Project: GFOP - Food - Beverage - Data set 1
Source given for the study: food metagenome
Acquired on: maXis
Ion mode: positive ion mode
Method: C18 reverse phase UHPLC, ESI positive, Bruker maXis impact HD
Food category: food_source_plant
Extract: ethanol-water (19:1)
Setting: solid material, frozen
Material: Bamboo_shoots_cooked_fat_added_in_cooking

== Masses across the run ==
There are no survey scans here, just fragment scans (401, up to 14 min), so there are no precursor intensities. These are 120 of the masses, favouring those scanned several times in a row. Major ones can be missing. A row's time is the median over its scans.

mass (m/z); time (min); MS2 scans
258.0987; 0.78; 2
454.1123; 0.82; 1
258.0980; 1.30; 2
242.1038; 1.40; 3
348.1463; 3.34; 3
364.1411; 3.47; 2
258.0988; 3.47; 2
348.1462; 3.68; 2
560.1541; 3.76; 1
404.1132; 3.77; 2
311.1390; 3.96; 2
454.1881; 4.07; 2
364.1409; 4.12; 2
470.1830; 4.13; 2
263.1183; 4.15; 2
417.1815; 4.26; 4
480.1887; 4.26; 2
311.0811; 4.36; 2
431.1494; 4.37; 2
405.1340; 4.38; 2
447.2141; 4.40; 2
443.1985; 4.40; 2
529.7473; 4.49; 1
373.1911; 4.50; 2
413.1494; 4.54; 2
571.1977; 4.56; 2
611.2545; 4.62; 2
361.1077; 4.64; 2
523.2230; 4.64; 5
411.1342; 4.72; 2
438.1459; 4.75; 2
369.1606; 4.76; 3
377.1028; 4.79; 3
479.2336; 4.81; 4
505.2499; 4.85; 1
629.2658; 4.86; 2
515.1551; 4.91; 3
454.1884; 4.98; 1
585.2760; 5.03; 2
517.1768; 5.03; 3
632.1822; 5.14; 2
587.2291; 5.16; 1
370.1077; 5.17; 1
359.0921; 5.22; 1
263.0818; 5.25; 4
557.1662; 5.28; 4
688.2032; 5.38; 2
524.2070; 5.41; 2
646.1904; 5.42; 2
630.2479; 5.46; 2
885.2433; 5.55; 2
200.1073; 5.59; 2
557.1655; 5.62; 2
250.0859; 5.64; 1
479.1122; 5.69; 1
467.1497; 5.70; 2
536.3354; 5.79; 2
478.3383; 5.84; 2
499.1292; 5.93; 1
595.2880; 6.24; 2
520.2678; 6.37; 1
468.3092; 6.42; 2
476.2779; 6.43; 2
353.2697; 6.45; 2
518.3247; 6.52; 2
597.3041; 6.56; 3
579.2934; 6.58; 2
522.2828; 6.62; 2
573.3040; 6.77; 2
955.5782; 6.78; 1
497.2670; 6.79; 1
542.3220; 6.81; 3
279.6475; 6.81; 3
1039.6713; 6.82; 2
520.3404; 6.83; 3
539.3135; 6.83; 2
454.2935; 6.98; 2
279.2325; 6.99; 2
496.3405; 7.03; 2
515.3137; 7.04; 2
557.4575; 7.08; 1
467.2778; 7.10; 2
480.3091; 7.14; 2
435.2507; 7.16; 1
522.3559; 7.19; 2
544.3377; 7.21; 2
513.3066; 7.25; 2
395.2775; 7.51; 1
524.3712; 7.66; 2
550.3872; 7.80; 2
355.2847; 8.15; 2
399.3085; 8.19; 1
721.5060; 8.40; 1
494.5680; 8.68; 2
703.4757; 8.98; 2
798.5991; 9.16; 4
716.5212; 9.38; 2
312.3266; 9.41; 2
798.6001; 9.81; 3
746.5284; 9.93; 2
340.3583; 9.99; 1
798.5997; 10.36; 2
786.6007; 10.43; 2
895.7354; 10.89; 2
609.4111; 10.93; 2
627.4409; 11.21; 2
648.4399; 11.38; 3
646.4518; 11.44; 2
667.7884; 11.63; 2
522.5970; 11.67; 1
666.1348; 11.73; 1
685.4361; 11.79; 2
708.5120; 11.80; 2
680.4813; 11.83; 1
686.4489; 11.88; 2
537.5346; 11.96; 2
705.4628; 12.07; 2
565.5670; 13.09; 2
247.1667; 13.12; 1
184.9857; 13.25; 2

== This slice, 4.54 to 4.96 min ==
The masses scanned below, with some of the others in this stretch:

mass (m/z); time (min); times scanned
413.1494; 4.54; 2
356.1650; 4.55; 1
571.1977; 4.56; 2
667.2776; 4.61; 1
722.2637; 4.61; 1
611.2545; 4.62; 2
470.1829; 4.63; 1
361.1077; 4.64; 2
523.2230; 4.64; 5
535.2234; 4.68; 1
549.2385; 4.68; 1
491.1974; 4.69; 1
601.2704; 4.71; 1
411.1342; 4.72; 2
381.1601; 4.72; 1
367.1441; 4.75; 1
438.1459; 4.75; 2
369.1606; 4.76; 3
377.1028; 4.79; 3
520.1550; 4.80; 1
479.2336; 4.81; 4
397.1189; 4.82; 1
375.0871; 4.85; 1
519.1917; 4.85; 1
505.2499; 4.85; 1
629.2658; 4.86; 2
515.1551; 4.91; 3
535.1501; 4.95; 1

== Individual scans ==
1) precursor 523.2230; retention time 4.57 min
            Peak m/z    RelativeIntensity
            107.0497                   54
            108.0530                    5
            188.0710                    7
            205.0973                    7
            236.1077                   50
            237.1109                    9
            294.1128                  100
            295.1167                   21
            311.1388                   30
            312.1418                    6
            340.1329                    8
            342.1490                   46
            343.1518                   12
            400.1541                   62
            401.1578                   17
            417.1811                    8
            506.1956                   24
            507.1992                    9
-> Ion formula probably C32H31N2O5+. Estimated probability 0.69.
Fragment ions:
  107.0497 C7H7O+
  188.0710 C11H10NO2+
  205.0973 C11H13N2O2+
  236.1077 C16H14NO+
  294.1128 C18H16NO3+
  342.1490 C23H20NO2+
  417.1811 C25H25N2O4+

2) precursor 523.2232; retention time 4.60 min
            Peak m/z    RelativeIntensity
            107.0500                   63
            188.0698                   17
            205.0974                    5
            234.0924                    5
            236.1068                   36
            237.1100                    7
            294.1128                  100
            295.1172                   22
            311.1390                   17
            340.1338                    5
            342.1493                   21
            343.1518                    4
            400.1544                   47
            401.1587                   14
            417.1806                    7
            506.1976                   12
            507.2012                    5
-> Ion formula probably C32H31N2O5+. Estimated probability 0.69.
Fragment ions:
  107.0500 C7H7O+
  205.0974 C11H13N2O2+
  234.0924 C16H12NO+
  294.1128 C18H16NO3+
  340.1338 C23H18NO2+
  342.1493 C23H20NO2+
  506.1976 C32H28NO5+ (NH3 lost)

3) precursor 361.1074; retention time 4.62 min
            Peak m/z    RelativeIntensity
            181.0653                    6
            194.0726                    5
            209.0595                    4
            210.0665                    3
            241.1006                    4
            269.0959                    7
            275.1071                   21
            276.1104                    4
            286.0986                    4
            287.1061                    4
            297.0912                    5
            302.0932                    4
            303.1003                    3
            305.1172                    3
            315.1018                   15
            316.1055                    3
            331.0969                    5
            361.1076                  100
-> Ion C22H17O5+, likely [M+H]+ of C22H16O5; structure open. Estimated probability 0.97. Class: Neoflavonoids.
Fragment ions:
  181.0653 C13H9O+
  194.0726 C14H10O+•
  209.0595 C14H9O2+
  275.1071 C19H15O2+ (C3H2O3 lost)
  297.0912 C21H13O2+ (CH2O2 + H2O lost)
  315.1018 C21H15O3+ (CH2O2 lost)
  331.0969 C21H15O4+ (CH2O lost)
  361.1076 precursor

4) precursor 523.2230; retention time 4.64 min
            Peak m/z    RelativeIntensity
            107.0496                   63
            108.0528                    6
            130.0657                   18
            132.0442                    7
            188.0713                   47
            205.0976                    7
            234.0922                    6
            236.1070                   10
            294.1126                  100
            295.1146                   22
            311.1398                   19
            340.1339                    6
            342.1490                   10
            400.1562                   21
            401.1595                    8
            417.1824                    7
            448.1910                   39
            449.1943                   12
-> Ion formula probably C32H31N2O5+. Estimated probability 0.69.
Fragment ions:
  107.0496 C7H7O+
  130.0657 C9H8N+
  132.0442 C8H6NO+
  188.0713 C11H10NO2+
  205.0976 C11H13N2O2+
  234.0922 C16H12NO+
  236.1070 C16H14NO+
  294.1126 C18H16NO3+
  311.1398 C18H19N2O3+
  340.1339 C23H18NO2+
  342.1490 C23H20NO2+
  400.1562 C25H22NO4+
  417.1824 C25H25N2O4+
  448.1910 C30H26NO3+ (C2H5NO2 lost)

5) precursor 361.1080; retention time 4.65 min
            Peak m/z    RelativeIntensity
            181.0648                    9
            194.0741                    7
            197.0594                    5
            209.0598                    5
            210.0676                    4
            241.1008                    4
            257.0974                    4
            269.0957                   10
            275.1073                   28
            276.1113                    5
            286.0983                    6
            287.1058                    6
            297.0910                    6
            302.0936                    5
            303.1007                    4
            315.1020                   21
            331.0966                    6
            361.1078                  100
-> Ion C22H17O5+, likely [M+H]+ of C22H16O5; structure open. Estimated probability 0.97. Class: Neoflavonoids.
Fragment ions:
  181.0648 C13H9O+
  194.0741 C14H10O+•
  209.0598 C14H9O2+
  210.0676 C14H10O2+•
  257.0974 C19H13O+
  275.1073 C19H15O2+ (C3H2O3 lost)
  315.1020 C21H15O3+ (CH2O2 lost)
  331.0966 C21H15O4+ (CH2O lost)
  361.1078 precursor

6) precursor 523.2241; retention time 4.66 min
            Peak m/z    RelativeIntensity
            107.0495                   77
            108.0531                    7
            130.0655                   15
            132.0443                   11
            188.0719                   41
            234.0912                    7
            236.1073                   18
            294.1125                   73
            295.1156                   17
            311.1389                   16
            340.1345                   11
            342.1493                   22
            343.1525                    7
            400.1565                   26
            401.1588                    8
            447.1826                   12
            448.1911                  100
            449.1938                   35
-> By mass alone: 130.0655 C9H8N+, 107.0495 C7H7O+. Often a marker: 130.0655 (indole methylene); isomers are possible.

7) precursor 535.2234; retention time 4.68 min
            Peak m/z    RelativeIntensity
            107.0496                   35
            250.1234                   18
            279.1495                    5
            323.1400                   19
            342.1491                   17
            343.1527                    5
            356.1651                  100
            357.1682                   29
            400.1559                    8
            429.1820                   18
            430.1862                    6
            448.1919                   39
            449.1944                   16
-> Ion formula probably C33H31N2O5+. Estimated probability 0.54.
Fragment ions:
  107.0496 C7H7O+
  250.1234 C17H16NO+
  279.1495 C18H19N2O+
  323.1400 C19H19N2O3+
  342.1491 C23H20NO2+
  356.1651 C24H22NO2+
  400.1559 C25H22NO4+
  429.1820 C26H25N2O4+
  448.1919 C30H26NO3+ (C3H5NO2 lost)

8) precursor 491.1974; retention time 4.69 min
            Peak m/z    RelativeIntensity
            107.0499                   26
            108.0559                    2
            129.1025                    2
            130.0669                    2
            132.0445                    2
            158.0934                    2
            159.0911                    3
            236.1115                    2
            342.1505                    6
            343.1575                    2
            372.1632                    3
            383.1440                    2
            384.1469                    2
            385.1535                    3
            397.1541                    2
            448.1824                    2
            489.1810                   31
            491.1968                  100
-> By mass alone: 158.0934 C6H12N3O2+, 132.0445 C8H6NO+, 107.0499 C7H7O+.

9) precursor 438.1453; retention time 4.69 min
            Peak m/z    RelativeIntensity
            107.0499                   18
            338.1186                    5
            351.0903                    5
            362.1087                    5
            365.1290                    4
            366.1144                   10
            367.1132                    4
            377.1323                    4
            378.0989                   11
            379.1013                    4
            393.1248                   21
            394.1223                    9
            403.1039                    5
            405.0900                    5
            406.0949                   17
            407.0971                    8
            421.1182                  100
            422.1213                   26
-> Neutral losses: CH3NO to 393.1248. By mass alone: 107.0499 C7H7O+.

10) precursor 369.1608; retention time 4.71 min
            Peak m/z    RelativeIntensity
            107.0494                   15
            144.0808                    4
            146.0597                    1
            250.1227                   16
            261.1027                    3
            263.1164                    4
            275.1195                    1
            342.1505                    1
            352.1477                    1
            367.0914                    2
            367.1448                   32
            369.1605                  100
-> Ion C24H21N2O2+, likely [M+H]+ of C24H20N2O2; structure open.

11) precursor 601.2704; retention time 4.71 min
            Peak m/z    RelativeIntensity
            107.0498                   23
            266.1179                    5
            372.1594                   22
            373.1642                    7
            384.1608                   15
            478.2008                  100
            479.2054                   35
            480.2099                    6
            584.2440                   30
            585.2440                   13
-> Formula candidates: C30H41N4O7S+ 0.16. Neutral losses: NH3 to 584.2440. By mass alone: 107.0498 C7H7O+.

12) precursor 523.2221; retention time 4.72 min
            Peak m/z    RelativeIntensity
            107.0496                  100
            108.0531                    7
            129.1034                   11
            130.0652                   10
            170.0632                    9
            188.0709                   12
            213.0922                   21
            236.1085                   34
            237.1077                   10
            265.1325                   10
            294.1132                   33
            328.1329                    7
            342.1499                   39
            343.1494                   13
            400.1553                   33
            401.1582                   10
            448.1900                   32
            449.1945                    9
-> Neutral losses: C2H5NO2 to 448.1900. By mass alone: 130.0652 C9H8N+, 107.0496 C7H7O+.

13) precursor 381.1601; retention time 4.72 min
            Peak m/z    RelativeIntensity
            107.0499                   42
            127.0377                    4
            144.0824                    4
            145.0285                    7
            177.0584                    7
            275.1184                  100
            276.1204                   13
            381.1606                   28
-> Ion formula probably C25H21N2O2+. Estimated probability 0.72. Class: Indoles and derivatives.
Ranked candidates for C25H20N2O2 [M+H]+:
  0.12 CN1C(=O)C(=Cc2cn(C(O)c3ccccc3)c3ccccc23)c2ccccc21 (in silico)
  0.05 CN1C(=O)C(=Cc2cn(Cc3ccccc3O)c3ccccc23)c2ccccc21 (in silico)
  0.83 something else
Fragment ions:
  107.0499 C7H7O+
  145.0285 C9H5O2+
  275.1184 C18H15N2O+
  381.1606 precursor

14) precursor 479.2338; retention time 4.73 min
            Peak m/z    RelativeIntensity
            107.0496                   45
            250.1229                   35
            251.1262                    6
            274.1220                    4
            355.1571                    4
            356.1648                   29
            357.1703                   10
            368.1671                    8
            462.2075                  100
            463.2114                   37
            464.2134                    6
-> Ion C31H31N2O3+, likely [M+H]+ of C31H30N2O3; structure open. Estimated probability 0.85. Class: Indoles and derivatives. This scan alone may not settle the call.
Fragment ions:
  107.0496 C7H7O+
  250.1229 C17H16NO+
  356.1648 C24H22NO2+
  368.1671 C25H22NO2+
  462.2075 C31H28NO3+ (NH3 lost)

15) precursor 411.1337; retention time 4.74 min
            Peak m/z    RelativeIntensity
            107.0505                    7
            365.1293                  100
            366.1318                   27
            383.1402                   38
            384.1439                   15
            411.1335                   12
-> Neutral losses: CO to 383.1402, CH2O2 to 365.1293.

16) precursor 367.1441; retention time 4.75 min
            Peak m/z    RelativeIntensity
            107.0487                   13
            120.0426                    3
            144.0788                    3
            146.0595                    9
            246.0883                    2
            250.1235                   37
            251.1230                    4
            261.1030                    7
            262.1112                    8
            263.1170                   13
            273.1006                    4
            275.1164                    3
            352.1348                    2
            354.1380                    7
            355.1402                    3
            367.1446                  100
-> Ion formula probably C24H19N2O2+. This scan alone may not settle the call.

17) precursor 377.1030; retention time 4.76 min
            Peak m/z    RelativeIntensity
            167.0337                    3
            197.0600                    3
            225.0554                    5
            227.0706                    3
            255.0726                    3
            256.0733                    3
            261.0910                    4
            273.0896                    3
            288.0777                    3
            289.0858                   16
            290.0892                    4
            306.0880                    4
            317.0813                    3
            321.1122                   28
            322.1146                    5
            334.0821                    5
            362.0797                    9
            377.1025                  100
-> Ion C22H17O6+, likely [M+H]+ of C22H16O6; structure open.

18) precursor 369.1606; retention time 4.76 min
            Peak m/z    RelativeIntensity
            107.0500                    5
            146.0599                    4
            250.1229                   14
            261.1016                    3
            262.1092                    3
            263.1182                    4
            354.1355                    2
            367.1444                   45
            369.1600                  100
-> Ion C24H21N2O2+, likely [M+H]+ of C24H20N2O2; structure open.

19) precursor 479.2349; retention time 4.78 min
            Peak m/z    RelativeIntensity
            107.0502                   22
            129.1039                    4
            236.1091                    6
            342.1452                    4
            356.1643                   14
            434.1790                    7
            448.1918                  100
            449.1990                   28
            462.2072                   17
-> Ion C31H31N2O3+, likely [M+H]+ of C31H30N2O3; structure open. This scan alone may not settle the call. Estimated probability 0.80.
Fragment ions:
  107.0502 C7H7O+
  448.1918 C30H26NO3+ (CH5N lost)
  449.1990 C30H27NO3+•
  462.2072 C31H28NO3+ (NH3 lost)

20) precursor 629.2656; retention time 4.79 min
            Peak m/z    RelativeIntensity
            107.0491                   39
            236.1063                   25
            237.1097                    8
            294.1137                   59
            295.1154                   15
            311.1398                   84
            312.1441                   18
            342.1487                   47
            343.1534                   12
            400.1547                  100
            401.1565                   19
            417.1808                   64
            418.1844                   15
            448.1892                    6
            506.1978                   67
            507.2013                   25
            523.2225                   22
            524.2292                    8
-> Ion formula probably C39H37N2O6+. Estimated probability 0.70.
Fragment ions:
  107.0491 C7H7O+
  294.1137 C18H16NO3+
  311.1398 C18H19N2O3+
  400.1547 C25H22NO4+
  506.1978 C32H28NO5+

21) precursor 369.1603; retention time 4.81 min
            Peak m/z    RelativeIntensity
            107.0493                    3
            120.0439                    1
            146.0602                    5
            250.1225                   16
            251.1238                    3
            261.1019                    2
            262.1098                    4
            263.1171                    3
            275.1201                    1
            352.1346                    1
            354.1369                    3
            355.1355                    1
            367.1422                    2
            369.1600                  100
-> Ion C24H21N2O2+, likely [M+H]+ of C24H20N2O2; structure open.

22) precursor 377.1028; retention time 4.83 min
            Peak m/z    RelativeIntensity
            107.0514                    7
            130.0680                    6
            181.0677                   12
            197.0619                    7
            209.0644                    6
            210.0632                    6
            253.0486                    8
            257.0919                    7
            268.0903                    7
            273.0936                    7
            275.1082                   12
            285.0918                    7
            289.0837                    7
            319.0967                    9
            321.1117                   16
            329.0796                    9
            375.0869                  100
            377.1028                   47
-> Ion formula C22H17O6+; adduct and structure open. This scan alone may not settle the call.

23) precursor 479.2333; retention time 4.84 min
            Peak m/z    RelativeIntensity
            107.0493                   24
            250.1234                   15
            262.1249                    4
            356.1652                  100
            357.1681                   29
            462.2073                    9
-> Ion C31H31N2O3+, likely [M+H]+ of C31H30N2O3; structure open. Estimated probability 0.89. Class: Indoles and derivatives.
Fragment ions:
  107.0493 C7H7O+
  250.1234 C17H16NO+
  356.1652 C24H22NO2+
  462.2073 C31H28NO3+ (NH3 lost)

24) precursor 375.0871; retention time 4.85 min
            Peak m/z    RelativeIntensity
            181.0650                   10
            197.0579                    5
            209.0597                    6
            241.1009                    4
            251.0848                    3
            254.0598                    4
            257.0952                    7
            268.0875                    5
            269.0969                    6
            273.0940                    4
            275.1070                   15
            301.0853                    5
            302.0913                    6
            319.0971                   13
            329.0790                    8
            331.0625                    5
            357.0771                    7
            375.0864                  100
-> Ion formula C22H15O6+; adduct and structure open.

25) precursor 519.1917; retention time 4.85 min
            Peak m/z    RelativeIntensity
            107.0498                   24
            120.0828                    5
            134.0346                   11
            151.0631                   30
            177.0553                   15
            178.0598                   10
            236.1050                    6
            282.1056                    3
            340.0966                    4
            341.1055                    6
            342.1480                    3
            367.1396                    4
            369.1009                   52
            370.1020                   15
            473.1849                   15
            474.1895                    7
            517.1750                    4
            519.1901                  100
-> By mass alone: 107.0498 C7H7O+.

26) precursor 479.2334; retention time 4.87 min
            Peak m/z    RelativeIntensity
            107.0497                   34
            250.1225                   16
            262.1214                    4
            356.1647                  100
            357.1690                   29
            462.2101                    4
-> Ion C31H31N2O3+, likely [M+H]+ of C31H30N2O3; structure open. Estimated probability 0.88.
Fragment ions:
  107.0497 C7H7O+
  356.1647 C24H22NO2+

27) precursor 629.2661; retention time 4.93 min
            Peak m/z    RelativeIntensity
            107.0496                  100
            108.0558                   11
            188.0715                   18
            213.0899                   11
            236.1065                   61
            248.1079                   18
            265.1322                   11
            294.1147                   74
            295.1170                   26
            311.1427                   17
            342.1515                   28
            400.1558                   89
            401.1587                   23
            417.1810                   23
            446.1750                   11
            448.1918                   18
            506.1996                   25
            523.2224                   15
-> Ion formula probably C39H37N2O6+. Estimated probability 0.70.
Fragment ions:
  107.0496 C7H7O+
  188.0715 C11H10NO2+
  248.1079 C17H14NO+
  265.1322 C14H19NO4+•
  400.1558 C25H22NO4+
  446.1750 C27H26O6+•
  448.1918 C30H26NO3+
  506.1996 C32H28NO5+

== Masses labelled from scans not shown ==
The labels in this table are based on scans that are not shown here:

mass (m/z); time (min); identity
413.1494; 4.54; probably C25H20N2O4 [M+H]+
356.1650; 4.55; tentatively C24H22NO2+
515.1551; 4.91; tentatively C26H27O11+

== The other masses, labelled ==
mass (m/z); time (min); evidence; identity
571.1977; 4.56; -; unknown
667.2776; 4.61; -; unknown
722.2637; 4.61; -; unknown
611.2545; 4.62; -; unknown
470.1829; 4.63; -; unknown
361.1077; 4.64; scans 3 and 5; probably C22H16O5 [M+H]+
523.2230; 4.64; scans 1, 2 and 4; tentatively C32H31N2O5+
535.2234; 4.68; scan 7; tentatively C33H31N2O5+
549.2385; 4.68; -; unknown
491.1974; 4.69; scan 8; unknown
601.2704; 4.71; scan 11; unknown
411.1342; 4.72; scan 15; unknown
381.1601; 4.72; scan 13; tentatively C25H21N2O2+
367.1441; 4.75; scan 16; tentatively C24H19N2O2+
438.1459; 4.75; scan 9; unknown
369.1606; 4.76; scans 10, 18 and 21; probably C24H20N2O2 [M+H]+
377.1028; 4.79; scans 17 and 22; probably C22H16O6 [M+H]+
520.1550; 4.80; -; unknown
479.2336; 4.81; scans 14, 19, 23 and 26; probably C31H30N2O3 [M+H]+
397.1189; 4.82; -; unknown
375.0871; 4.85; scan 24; probably C22H15O6+
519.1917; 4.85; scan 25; unknown
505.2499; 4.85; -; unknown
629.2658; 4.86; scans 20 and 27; tentatively C39H37N2O6+
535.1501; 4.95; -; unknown